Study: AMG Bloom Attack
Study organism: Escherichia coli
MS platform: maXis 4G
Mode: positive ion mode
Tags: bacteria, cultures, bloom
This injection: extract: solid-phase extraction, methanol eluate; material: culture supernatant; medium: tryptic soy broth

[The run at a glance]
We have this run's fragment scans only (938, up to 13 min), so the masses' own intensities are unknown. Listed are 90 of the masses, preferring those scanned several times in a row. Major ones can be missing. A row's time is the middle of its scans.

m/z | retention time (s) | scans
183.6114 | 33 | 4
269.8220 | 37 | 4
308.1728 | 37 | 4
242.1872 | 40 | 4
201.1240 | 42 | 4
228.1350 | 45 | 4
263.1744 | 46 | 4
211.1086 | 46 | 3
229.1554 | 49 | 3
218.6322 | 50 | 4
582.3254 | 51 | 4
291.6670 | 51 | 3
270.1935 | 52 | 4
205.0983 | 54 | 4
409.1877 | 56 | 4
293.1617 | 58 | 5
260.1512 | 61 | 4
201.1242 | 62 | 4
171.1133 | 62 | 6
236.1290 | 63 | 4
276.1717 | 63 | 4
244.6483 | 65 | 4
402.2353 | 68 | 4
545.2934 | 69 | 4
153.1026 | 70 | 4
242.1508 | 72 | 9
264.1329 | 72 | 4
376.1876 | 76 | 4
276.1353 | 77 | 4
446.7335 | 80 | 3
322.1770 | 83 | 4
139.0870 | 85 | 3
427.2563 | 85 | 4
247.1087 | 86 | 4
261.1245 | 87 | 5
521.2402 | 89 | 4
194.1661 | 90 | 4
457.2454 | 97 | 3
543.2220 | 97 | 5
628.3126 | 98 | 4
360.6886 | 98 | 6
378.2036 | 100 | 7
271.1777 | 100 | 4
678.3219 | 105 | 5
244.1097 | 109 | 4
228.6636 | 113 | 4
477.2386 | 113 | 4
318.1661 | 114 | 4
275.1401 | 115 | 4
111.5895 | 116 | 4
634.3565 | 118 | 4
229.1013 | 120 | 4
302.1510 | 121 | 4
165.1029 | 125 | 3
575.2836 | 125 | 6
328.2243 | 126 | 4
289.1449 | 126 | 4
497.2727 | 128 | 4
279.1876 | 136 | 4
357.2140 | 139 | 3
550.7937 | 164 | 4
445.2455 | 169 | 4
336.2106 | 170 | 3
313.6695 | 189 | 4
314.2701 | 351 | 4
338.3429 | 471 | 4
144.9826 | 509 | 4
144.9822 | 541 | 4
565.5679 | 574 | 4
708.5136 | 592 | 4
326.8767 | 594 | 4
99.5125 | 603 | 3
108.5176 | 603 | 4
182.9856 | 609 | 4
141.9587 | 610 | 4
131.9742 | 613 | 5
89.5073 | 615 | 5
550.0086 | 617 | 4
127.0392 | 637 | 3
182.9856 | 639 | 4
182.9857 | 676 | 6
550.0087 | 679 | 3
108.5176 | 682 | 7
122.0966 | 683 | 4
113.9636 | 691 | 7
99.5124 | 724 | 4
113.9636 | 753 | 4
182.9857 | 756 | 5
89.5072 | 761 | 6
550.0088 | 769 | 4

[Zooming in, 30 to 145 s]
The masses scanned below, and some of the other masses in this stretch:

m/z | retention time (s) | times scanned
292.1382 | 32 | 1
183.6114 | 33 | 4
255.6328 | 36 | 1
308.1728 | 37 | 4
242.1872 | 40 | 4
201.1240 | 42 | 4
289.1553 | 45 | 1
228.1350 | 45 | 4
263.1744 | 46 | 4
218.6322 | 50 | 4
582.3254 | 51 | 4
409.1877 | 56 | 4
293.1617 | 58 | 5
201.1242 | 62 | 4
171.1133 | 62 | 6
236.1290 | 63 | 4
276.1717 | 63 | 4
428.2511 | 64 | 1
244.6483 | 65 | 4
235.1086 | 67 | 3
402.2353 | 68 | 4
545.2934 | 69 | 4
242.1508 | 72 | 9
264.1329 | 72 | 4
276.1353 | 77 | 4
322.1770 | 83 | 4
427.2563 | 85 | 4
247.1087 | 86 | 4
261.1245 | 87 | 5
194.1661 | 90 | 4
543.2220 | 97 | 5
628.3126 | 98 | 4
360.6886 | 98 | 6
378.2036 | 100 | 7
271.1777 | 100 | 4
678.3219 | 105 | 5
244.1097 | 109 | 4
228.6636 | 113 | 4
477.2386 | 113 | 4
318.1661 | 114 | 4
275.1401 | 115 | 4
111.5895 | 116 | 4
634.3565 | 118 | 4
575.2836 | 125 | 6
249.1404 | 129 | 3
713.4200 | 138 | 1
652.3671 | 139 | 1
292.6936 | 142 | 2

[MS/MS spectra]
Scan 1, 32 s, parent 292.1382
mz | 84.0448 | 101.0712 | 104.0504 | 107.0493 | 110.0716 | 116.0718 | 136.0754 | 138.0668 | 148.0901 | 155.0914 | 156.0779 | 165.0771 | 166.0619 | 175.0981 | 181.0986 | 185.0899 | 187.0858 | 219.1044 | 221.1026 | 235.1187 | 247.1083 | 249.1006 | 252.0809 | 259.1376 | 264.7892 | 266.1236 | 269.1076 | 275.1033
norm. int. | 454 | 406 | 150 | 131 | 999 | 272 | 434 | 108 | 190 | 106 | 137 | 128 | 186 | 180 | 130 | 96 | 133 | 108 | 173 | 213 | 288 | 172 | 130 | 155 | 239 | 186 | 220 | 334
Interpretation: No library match. Ranked ion formulas (unconfirmed): C12H22NO7+ 0.25. Fragments with one fitting formula: 116.0718 C5H10NO2+, 101.0712 C4H9N2O+, 84.0448 C4H6NO+.

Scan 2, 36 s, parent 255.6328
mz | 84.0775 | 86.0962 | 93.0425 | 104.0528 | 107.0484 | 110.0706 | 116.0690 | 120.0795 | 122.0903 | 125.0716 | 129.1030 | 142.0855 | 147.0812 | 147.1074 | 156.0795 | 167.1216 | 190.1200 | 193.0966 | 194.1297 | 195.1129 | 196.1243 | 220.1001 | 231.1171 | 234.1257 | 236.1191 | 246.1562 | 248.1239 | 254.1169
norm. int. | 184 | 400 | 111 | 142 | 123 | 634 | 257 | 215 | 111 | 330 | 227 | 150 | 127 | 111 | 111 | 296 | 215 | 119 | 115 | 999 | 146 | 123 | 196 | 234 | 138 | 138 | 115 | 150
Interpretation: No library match. No formula scored well.

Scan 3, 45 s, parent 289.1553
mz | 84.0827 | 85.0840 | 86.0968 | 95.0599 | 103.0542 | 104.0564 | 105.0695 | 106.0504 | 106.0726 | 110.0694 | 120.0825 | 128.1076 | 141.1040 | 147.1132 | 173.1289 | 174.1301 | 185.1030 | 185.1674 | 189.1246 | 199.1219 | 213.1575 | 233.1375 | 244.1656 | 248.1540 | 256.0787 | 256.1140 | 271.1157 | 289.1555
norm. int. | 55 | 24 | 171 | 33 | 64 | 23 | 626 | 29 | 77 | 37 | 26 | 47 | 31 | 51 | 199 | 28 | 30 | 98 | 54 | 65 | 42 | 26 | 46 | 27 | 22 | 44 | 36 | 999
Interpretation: Best ion formula, uncertain: C16H21N2O3+. (p = 0.76).
Assigned peaks:
289.1555: C16H21N2O3+ (precursor)
199.1219: C13H15N2+ (C3H6O3 lost)
189.1246: C8H17N2O3+ (C8H4 lost)
173.1289: C8H17N2O2+ (C8H4O lost)
147.1132: C6H15N2O2+ (C10H6O lost)
128.1076: C7H14NO+ (C9H7NO2 lost)
106.0504: C3H8NO3+ (C13H13N lost)
105.0695: C8H9+ (C8H12N2O3 lost)
103.0542: C8H7+ (C8H14N2O3 lost)
95.0599: C5H7N2+ (C11H14O3 lost)
86.0968: C5H12N+

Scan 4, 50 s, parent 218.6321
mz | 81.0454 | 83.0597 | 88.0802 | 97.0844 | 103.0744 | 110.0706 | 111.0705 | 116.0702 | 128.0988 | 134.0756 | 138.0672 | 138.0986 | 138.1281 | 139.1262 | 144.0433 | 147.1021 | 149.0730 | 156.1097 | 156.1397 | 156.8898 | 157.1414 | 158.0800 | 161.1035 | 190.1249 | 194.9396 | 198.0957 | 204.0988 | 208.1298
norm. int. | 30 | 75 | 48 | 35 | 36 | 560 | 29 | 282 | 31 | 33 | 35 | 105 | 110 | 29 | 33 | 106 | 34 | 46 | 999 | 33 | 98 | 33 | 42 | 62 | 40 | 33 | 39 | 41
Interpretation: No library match. No formula scored well.

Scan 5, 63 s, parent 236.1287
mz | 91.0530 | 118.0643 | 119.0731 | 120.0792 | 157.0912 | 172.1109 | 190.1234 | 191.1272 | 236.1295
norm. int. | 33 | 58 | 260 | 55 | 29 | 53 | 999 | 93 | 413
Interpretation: Likely formula C13H17NO3 ([M+H]+, ion C13H18NO3+). (p = 0.98). Class: Carboxylic acids and derivatives.
Ranked candidates for C13H17NO3 [M+H]+:
19% CC(=O)C(C)NC(Cc1ccccc1)C(=O)O (in silico)
81% something else
Assigned peaks:
236.1295: C13H18NO3+ (precursor)
190.1234: C12H16NO+ (CH2O2 lost)
172.1109: C12H14N+ (CH2O2 + H2O lost)
118.0643: C8H8N+ (C5H10O3 lost)

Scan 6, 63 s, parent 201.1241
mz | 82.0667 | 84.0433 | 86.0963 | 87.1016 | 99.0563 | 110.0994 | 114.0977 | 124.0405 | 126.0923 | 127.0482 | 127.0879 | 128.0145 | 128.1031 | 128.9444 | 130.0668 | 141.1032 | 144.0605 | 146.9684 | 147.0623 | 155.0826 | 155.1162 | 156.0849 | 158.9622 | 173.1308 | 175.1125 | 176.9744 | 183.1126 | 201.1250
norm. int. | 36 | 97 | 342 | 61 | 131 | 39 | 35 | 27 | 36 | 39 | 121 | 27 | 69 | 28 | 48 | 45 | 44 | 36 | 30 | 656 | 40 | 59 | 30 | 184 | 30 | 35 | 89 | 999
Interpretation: Likely formula C9H16N2O3 ([M+H]+, ion C9H17N2O3+). (p = 0.94).
Ranked candidates for C9H16N2O3 [M+H]+:
32% CC(C)CC1N=C(O)C(CO)N=C1O
15% Cyclo-(Ile-Ser), CCC(C)C1NC(=O)C(CO)NC1=O
6% 1,3-diethyl-6-(hydroxymethyl)piperazine-2,5-dione, CCC1NC(=O)C(CO)N(CC)C1=O
47% something else
Assigned peaks:
201.1250: C9H17N2O3+ (precursor)
183.1126: C9H15N2O2+ (H2O lost)
155.1162: C8H15N2O+ (CH2O2 lost)
155.0826: C7H11N2O2+ (C2H6O lost)
141.1032: C7H13N2O+ (C2H4O2 lost)
127.0879: C6H11N2O+ (C3H6O2 lost)
127.0482: C5H7N2O2+ (C4H10O lost)
126.0923: C7H12NO+ (C2H5NO2 lost)
124.0405: C6H6NO2+
99.0563: C4H7N2O+ (C5H10O2 lost)
86.0963: C5H12N+ (C4H5NO3 lost)
84.0433: C4H6NO+ (C5H11NO2 lost)

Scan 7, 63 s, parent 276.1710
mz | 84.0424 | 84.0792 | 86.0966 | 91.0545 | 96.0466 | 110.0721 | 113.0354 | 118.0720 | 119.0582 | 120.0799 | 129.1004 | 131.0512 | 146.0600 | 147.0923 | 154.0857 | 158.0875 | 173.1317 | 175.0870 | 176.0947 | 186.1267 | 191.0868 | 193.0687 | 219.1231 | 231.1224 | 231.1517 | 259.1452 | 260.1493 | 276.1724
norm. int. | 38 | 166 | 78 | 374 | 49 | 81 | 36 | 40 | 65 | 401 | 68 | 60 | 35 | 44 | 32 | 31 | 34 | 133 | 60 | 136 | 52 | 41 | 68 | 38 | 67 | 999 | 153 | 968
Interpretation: Composition C15H22N3O2+; not identified further. (p = 1.00).
Ranked candidates for C15H21N3O2 [M+H]+:
41% 3-(4-aminobutyl)-6-benzylpiperazine-2,5-dione, NCCCCC1NC(=O)C(Cc2ccccc2)NC1=O
59% something else
Assigned peaks:
276.1724: C15H22N3O2+ (precursor)
259.1452: C15H19N2O2+ (NH3 lost)
186.1267: C13H16N+ (C2H6N2O2 lost)
175.0870: C10H11N2O+ (C5H11NO lost)
147.0923: C9H11N2+ (C6H11NO2 lost)
129.1004: C6H13N2O+ (C9H9NO lost)
120.0799: C8H10N+ (C7H12N2O2 lost)
91.0545: C7H7+ (C8H15N3O2 lost)
86.0966: C5H12N+ (C10H10N2O2 lost)
84.0792: C5H10N+ (C10H12N2O2 lost)

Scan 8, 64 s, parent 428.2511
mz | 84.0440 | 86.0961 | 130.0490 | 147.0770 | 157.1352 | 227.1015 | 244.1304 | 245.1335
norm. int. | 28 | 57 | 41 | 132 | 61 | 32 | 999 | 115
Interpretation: Likely formula C19H33N5O6 ([M+H]+, ion C19H34N5O6+). (p = 1.00).
Ranked candidates for C19H33N5O6 [M+H]+:
14% CCC(C)C(NC(=O)C(C)N)C(=O)N1CCCC1C(=O)NC(CCC(N)=O)C(=O)O (in silico)
9% CC(C)CC(NC(=O)C(C)N)C(=O)N1CCCC1C(=O)NC(CCC(N)=O)C(=O)O (in silico)
77% something else
Assigned peaks:
147.0770: C5H11N2O3+
130.0490: C5H8NO3+
86.0961: C5H12N+

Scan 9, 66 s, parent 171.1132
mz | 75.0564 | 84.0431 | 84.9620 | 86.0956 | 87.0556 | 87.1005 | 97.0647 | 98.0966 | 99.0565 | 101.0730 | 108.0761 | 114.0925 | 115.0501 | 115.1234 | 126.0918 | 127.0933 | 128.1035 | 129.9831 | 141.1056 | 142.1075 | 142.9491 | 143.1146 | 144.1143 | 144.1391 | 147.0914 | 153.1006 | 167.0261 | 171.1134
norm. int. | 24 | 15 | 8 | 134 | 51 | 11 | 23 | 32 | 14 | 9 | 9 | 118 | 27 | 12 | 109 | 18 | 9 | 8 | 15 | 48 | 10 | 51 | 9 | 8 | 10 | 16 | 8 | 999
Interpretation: Likely formula C8H14N2O2 ([M+H]+, ion C8H15N2O2+). (p = 0.96).
Ranked candidates for C8H14N2O2 [M+H]+:
19% 3-(2-methylpropyl)piperazine-2,5-dione, CC(C)CC1NC(=O)CNC1=O
15% CCC(C)C1NC(=O)CNC1=O
66% something else
Assigned peaks:
171.1134: C8H15N2O2+ (precursor)
153.1006: C8H13N2O+ (H2O lost)
126.0918: C7H12NO+ (CH3NO lost)
115.1234: C6H15N2+ (C2O2 lost)
115.0501: C4H7N2O2+ (C4H8 lost)
114.0925: C6H12NO+ (C2H3NO lost)
99.0565: C4H7N2O+ (C4H8O lost)
98.0966: C6H12N+ (C2H3NO2 lost)
97.0647: C6H9O+ (C2H6N2O lost)
87.0556: C3H7N2O+ (C5H8O lost)
86.0956: C5H12N+ (C3H3NO2 lost)
84.0431: C4H6NO+ (C4H9NO lost)
75.0564: C2H7N2O+ (C6H8O lost)

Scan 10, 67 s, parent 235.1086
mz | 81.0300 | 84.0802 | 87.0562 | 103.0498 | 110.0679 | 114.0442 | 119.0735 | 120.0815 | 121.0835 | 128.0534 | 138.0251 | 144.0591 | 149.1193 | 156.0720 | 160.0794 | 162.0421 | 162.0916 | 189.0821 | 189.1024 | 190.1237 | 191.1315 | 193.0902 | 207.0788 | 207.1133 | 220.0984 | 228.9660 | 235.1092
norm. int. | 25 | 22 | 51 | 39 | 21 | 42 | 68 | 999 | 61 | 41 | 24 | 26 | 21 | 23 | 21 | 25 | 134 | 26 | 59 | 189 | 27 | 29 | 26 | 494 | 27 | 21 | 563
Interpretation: Composition C12H15N2O3+; not identified further. (p = 0.92). Class: Carboxylic acids and derivatives.
Assigned peaks:
235.1092: C12H15N2O3+ (precursor)
207.1133: C11H15N2O2+ (CO lost)
189.1024: C11H13N2O+ (CH2O2 lost)
162.0916: C10H12NO+ (C2H3NO2 lost)
120.0815: C8H10N+ (C4H5NO3 lost)
87.0562: C3H7N2O+ (C9H8O2 lost)

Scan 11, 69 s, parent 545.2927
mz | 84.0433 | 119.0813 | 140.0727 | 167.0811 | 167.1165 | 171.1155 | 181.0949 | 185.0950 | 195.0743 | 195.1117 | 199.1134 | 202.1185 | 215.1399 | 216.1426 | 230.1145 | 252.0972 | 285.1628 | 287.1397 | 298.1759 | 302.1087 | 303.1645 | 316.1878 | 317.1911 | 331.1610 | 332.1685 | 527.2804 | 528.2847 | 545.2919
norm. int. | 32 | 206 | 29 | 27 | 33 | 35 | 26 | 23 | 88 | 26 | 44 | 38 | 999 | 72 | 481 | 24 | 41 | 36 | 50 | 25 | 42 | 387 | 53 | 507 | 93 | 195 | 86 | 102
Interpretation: Likely formula C23H40N6O9 ([M+H]+, ion C23H41N6O9+). (p = 0.97). Class: Carboxylic acids and derivatives.
Ranked candidates for C23H40N6O9 [M+H]+:
22% CC(C)C(NC(=O)C1CCCN1C(=O)C(NC(=O)C(CCC(N)=O)NC(=O)C(N)C(C)O)C(C)O)C(=O)O (in silico)
78% something else
Assigned peaks:
545.2919: C23H41N6O9+ (precursor)
527.2804: C23H39N6O8+ (H2O lost)
331.1610: C13H23N4O6+
298.1759: C14H24N3O4+
215.1399: C10H19N2O3+
119.0813: C4H11N2O2+

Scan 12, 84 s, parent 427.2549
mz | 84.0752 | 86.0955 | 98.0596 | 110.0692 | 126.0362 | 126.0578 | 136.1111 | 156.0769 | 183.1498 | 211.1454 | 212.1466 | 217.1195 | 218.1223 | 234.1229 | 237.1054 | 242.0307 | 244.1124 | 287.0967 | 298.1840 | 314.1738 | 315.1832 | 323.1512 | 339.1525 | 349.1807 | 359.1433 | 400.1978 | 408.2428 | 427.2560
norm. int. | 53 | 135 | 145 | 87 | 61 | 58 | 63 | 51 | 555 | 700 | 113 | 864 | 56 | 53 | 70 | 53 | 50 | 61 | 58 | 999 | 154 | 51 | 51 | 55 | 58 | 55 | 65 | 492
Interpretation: Likely formula C20H34N4O6 ([M+H]+, ion C20H35N4O6+). (p = 0.94). Class: Polypeptides.
Ranked candidates for C20H34N4O6 [M+H]+:
12% CC(C)CC(N)C(=O)N1CCCC1C(=O)N1CCCC1C(=O)NC(C(=O)O)C(C)O (in silico)
8% CCC(C)C(N)C(=O)N1CCCC1C(=O)N1CCCC1C(=O)NC(C(=O)O)C(C)O (in silico)
80% something else
Assigned peaks:
427.2560: C20H35N4O6+ (precursor)
339.1525: C16H23N2O6+ (C4H12N2 lost)
323.1512: C17H23O6+ (C3H12N4 lost)
315.1832: C17H23N4O2+
314.1738: C19H24NO3+
287.0967: C10H15N4O6+ (C10H20 lost)
237.1054: C8H17N2O6+ (C12H18N2 lost)
234.1229: C12H16N3O2+ (C8H19NO4 lost)
211.1454: C11H19N2O2+
183.1498: C10H19N2O+
156.0769: C6H10N3O2+
136.1111: C9H14N+
98.0596: C5H8NO+
86.0955: C5H12N+

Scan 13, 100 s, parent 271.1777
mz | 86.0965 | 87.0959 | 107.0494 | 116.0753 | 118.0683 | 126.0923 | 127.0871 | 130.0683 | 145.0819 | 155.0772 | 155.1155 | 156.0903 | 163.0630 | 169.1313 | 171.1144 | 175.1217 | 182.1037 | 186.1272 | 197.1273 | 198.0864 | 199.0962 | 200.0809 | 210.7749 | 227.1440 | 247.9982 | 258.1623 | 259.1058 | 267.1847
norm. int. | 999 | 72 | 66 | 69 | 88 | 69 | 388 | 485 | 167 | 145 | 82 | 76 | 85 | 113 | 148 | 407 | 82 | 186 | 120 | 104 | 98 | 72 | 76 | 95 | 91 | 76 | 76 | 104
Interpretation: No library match. No formula scored well. Fragments with one fitting formula: 126.0923 C7H12NO+, 86.0965 C5H12N+.

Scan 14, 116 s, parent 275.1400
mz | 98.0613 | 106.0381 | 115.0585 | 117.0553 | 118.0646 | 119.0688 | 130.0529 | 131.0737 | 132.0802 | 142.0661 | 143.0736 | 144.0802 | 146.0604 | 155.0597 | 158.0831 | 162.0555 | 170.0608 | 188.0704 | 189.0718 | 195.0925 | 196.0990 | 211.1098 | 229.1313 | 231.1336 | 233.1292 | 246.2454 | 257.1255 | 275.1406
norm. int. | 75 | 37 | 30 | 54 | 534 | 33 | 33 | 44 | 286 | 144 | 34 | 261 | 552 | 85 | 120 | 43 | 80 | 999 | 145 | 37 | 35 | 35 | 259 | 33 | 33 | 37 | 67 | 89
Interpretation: [M+H]+ of C15H18N2O3; a weak lead is 3-(1H-indol-3-yl)-2-(2-methylpropanamido)propanoic acid, CC(C)C(=O)NC(Cc1c[nH]c2ccccc12)C(=O)O or something close to it. (p = 0.52).
Assigned peaks:
275.1406: C15H19N2O3+ (precursor)
257.1255: C15H17N2O2+ (H2O lost)
229.1313: C14H17N2O+ (CH2O2 lost)
188.0704: C11H10NO2+ (C4H9NO lost)
170.0608: C11H8NO+ (C4H11NO2 lost)
162.0555: C9H8NO2+ (C6H11NO lost)
155.0597: C10H7N2+ (C5H12O3 lost)
146.0604: C9H8NO+ (C6H11NO2 lost)
144.0802: C10H10N+ (C5H9NO3 lost)
142.0661: C10H8N+ (C5H11NO3 lost)
132.0802: C9H10N+ (C6H9NO3 lost)
118.0646: C8H8N+ (C7H11NO3 lost)
117.0553: C5H9O3+ (C10H10N2 lost)
98.0613: C5H8NO+ (C10H11NO2 lost)

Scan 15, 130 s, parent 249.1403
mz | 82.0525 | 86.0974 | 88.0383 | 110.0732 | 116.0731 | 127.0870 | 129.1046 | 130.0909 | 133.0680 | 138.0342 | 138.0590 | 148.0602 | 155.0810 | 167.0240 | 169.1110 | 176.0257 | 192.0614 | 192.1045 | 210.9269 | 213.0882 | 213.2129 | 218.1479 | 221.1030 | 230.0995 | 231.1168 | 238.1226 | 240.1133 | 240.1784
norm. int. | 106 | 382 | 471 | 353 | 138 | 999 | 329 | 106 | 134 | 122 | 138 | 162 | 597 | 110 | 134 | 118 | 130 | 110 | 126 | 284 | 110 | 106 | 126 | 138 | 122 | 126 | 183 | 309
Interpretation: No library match. No formula scored well. Fragments with one fitting formula: 86.0974 C5H12N+.

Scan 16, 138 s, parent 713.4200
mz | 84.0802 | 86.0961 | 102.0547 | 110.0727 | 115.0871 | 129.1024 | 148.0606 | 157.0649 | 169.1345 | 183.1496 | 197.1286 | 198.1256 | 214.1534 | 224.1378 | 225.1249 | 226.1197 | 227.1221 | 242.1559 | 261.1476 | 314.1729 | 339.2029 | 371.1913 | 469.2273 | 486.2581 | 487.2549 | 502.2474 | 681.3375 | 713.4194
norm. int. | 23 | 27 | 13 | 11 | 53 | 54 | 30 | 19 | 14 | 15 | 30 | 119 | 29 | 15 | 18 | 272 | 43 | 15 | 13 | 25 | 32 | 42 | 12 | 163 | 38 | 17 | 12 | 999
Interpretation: Likely formula C32H56N8O10 ([M+H]+, ion C32H57N8O10+). (p = 0.96).
Assigned peaks:
713.4194: C32H57N8O10+ (precursor)
502.2474: C21H36N5O9+
486.2581: C21H36N5O8+
224.1378: C11H18N3O2+
214.1534: C10H20N3O2+
198.1256: C14H16N+
197.1286: C10H17N2O2+
183.1496: C10H19N2O+
169.1345: C9H17N2O+
157.0649: C11H9O+
129.1024: C6H13N2O+
115.0871: C5H11N2O+
102.0547: C4H8NO2+
86.0961: C5H12N+
84.0802: C5H10N+

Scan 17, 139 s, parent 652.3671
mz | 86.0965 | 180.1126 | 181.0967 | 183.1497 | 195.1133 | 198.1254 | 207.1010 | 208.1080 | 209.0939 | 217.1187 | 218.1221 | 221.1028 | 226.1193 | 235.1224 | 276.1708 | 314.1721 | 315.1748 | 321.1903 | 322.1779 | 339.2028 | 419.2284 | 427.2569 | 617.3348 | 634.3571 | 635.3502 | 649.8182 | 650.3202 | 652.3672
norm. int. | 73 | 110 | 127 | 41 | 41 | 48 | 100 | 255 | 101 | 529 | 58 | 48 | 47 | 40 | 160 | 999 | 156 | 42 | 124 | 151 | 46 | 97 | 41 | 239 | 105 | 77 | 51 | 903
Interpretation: Likely formula C30H49N7O9 ([M+H]+, ion C30H50N7O9+). (p = 0.96).
Ranked candidates for C30H49N7O9 [M+H]+:
16% CC(C)CC(NC(=O)C1CCCN1C(=O)C(N)CCC(N)=O)C(=O)N1CCCC1C(=O)N1CCCC1C(=O)NC(C(=O)O)C(C)O (in silico)
84% something else
Assigned peaks:
652.3672: C30H50N7O9+ (precursor)
634.3571: C30H48N7O8+ (H2O lost)
276.1708: C15H22N3O2+
235.1224: C16H15N2+
226.1193: C10H16N3O3+
208.1080: C10H14N3O2+
207.1010: C12H15O3+
198.1254: C14H16N+
195.1133: C10H15N2O2+
183.1497: C10H19N2O+
181.0967: C9H13N2O2+
180.1126: C9H14N3O+
86.0965: C5H12N+

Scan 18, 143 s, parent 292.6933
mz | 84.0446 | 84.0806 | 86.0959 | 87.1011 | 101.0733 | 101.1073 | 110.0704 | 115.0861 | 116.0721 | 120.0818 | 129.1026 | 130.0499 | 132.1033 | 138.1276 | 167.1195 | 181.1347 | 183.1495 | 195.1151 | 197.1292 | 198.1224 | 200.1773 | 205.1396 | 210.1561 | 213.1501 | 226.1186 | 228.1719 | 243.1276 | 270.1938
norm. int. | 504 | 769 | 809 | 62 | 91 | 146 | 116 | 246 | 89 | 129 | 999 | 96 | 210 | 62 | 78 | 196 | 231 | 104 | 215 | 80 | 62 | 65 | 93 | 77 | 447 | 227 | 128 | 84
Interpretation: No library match. No formula scored well. Fragments with one fitting formula: 86.0959 C5H12N+, 84.0806 C5H10N+, 84.0446 C4H6NO+.

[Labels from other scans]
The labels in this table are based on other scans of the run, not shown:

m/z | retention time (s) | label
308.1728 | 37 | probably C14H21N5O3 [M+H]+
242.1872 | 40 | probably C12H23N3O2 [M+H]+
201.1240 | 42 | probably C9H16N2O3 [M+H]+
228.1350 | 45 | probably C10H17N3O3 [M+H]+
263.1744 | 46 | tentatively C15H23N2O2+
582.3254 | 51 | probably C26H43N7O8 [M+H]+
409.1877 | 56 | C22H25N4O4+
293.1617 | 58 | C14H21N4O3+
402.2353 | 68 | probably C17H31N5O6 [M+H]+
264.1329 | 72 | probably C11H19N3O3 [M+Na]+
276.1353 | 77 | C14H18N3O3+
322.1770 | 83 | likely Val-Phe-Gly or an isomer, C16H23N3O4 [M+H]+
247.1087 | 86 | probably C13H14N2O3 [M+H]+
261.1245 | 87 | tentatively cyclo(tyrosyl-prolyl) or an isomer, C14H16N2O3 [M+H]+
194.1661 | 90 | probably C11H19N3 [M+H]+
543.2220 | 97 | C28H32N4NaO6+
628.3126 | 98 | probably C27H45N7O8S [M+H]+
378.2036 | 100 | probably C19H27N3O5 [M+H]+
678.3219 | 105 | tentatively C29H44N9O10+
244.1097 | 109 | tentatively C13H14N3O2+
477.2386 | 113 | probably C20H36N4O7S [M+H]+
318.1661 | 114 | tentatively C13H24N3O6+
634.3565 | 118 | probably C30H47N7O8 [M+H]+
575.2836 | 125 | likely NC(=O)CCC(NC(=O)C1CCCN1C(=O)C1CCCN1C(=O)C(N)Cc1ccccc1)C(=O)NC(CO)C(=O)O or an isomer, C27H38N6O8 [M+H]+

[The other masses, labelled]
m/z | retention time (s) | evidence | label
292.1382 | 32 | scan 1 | unlabelled
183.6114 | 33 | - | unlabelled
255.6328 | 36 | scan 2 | unlabelled
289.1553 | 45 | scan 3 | tentatively C16H21N2O3+
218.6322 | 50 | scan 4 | unlabelled
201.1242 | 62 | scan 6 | probably C9H16N2O3 [M+H]+
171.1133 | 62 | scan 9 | probably C8H14N2O2 [M+H]+
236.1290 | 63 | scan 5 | probably C13H17NO3 [M+H]+
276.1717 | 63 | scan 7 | C15H22N3O2+
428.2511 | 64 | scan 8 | probably C19H33N5O6 [M+H]+
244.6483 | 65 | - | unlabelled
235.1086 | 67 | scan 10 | C12H15N2O3+
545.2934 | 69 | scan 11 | probably C23H40N6O9 [M+H]+
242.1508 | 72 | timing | probably [M+H]+ of the molecule that gives 264.1329 (C11H19N3O3)
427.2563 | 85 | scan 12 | probably C20H34N4O6 [M+H]+
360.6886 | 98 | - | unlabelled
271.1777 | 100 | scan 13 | unlabelled
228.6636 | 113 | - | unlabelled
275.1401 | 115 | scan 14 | tentatively 3-(1H-indol-3-yl)-2-(2-methylpropanamido)propanoic acid or an isomer, C15H18N2O3 [M+H]+
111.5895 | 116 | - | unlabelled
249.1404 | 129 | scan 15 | unlabelled
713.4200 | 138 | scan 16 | probably C32H56N8O10 [M+H]+
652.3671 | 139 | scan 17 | probably C30H49N7O9 [M+H]+
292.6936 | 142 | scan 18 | unlabelled

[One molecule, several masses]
- At 72 s, 2 masses probably come from one molecule, C11H19N3O3: 264.1329 [M+Na]+ and 242.1508 [M+H]+.